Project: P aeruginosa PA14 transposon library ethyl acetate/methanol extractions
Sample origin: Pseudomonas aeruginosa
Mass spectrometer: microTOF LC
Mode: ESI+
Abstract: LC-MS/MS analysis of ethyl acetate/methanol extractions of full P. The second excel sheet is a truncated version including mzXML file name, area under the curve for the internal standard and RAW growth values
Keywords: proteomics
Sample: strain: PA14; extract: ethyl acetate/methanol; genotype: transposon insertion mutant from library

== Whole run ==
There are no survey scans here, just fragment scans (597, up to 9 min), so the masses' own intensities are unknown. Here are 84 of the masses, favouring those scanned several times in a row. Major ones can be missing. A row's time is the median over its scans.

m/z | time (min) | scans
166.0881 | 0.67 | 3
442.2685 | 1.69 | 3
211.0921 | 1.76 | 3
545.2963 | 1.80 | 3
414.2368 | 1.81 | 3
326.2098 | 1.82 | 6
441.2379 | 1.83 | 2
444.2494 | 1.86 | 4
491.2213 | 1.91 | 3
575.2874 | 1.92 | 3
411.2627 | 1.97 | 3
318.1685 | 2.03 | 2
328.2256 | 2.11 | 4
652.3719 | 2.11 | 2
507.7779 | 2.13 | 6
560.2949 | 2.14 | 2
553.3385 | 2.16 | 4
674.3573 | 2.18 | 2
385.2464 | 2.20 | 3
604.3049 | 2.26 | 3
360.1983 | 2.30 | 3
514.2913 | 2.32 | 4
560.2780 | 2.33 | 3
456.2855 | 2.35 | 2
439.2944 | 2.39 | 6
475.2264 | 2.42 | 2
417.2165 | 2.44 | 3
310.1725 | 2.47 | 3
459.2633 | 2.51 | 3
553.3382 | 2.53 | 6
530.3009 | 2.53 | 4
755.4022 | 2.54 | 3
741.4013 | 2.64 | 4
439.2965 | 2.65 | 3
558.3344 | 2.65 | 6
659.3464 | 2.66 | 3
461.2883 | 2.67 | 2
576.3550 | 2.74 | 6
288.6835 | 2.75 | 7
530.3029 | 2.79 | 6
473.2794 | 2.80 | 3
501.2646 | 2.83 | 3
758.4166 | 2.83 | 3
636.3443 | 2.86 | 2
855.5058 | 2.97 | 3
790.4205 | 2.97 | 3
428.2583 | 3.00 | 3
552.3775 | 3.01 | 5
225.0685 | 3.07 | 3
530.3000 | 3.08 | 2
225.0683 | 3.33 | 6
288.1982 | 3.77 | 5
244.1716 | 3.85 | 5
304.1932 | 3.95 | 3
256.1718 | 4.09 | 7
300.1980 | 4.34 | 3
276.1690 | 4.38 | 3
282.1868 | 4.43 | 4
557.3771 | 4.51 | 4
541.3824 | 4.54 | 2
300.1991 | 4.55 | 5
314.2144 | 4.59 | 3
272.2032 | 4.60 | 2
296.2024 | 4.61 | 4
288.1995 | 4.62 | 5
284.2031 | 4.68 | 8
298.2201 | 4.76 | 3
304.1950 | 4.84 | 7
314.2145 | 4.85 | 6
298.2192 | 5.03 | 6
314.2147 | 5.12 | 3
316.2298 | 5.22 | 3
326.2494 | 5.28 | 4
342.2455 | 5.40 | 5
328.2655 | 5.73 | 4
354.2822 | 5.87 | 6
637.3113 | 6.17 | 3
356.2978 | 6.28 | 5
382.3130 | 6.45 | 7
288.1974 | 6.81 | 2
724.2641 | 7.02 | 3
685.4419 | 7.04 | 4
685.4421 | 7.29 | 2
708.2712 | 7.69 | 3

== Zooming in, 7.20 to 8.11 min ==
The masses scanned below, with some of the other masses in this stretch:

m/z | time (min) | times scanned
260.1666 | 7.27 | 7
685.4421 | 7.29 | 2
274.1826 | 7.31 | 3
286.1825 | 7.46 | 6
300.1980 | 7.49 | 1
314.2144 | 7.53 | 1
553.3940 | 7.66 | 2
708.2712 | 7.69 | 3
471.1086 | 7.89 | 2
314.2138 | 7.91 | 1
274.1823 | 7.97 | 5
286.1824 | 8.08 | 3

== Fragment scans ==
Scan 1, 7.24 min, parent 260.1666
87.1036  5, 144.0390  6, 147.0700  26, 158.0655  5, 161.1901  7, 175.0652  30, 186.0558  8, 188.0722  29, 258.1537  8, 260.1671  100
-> Ion C16H22NO2+, likely [M+H]+ of C16H21NO2; structure open.

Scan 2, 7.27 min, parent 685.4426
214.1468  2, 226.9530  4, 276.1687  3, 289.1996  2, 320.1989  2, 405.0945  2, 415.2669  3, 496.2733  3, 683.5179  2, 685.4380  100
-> Ion formula probably C42H63NaO4P+. Another ion of the same compound would help confirm this.

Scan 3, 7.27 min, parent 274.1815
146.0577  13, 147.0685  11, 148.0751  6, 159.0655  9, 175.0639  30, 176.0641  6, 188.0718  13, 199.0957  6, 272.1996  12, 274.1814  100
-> Ion C17H24NO2+, likely [M+H]+ of C17H23NO2; structure open.

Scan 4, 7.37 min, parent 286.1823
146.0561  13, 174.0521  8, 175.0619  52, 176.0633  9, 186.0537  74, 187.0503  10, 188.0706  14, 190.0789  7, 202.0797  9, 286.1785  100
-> Ion C18H24NO2+, likely [M+H]+ of C18H23NO2; structure open. Confidence 0.91.
Peaks: 286.1785 C18H24NO2+ precursor; 188.0706 C11H10NO2+ (loss of C7H14); 186.0537 C11H8NO2+

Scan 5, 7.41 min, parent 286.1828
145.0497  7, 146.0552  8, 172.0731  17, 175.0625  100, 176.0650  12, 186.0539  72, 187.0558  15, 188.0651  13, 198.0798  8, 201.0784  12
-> Ion C18H24NO2+, likely [M+H]+ of C18H23NO2; structure open. Confidence 0.94.
Peaks: 186.0539 C11H8NO2+
Structure candidates for C18H23NO2 [M+H]+, most likely first: 1-hydroxy-2-(non-1-en-1-yl)quinolin-4-one, CCCCCCCC=Cc1cc(=O)c2ccccc2n1O: 19%; CCCCCCCC=Cc1[nH]c2ccccc2c(=O)c1O (in silico): 9%; something else: 72%

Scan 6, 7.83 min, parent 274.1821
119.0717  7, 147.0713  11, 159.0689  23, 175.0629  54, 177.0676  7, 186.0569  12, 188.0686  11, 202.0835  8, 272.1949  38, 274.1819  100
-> Ion C17H24NO2+, likely [M+H]+ of C17H23NO2; structure open. Confidence 0.92. Class: Quinolines and derivatives.
Peaks: 274.1819 C17H24NO2+ precursor; 188.0686 C11H10NO2+ (loss of C6H14)
Structure candidates for C17H23NO2 [M+H]+, most likely first: 1-hydroxy-2-octylquinolin-4-one, CCCCCCCCc1cc(=O)c2ccccc2n1O: 14%; 3-hydroxy-2-octyl-1H-quinolin-4-one, CCCCCCCCc1nc2ccccc2c(O)c1O (in silico): 7%; 2-heptyl-1-methoxy-4(1H)-quinolinone, CCCCCCCc1cc(=O)c2ccccc2n1OC: 6%; something else: 73%

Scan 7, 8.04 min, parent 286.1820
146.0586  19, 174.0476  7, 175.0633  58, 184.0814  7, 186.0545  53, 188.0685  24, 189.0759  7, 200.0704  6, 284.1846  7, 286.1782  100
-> Ion C18H24NO2+, likely [M+H]+ of C18H23NO2; structure open. Confidence 0.92.
Peaks: 286.1782 C18H24NO2+ precursor; 200.0704 C12H10NO2+ (loss of C6H14); 188.0685 C11H10NO2+ (loss of C7H14); 186.0545 C11H8NO2+; 146.0586 C9H8NO+

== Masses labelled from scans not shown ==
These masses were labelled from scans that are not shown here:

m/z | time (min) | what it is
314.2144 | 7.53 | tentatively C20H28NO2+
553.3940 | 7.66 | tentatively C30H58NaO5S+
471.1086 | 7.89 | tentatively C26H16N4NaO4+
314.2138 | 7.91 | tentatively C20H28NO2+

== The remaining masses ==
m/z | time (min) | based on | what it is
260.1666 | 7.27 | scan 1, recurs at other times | probably C16H21NO2 [M+H]+ (perhaps background, or a peak's tail)
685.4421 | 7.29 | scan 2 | tentatively C42H63NaO4P+
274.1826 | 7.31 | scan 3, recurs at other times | probably C17H23NO2 [M+H]+ (perhaps background, or a peak's tail)
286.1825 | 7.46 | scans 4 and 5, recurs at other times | probably C18H23NO2 [M+H]+ (perhaps background, or a peak's tail)
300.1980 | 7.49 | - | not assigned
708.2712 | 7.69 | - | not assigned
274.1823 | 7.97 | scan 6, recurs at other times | probably C17H23NO2 [M+H]+ (perhaps background, or a peak's tail)
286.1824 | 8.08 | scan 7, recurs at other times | probably C18H23NO2 [M+H]+ (perhaps background, or a peak's tail)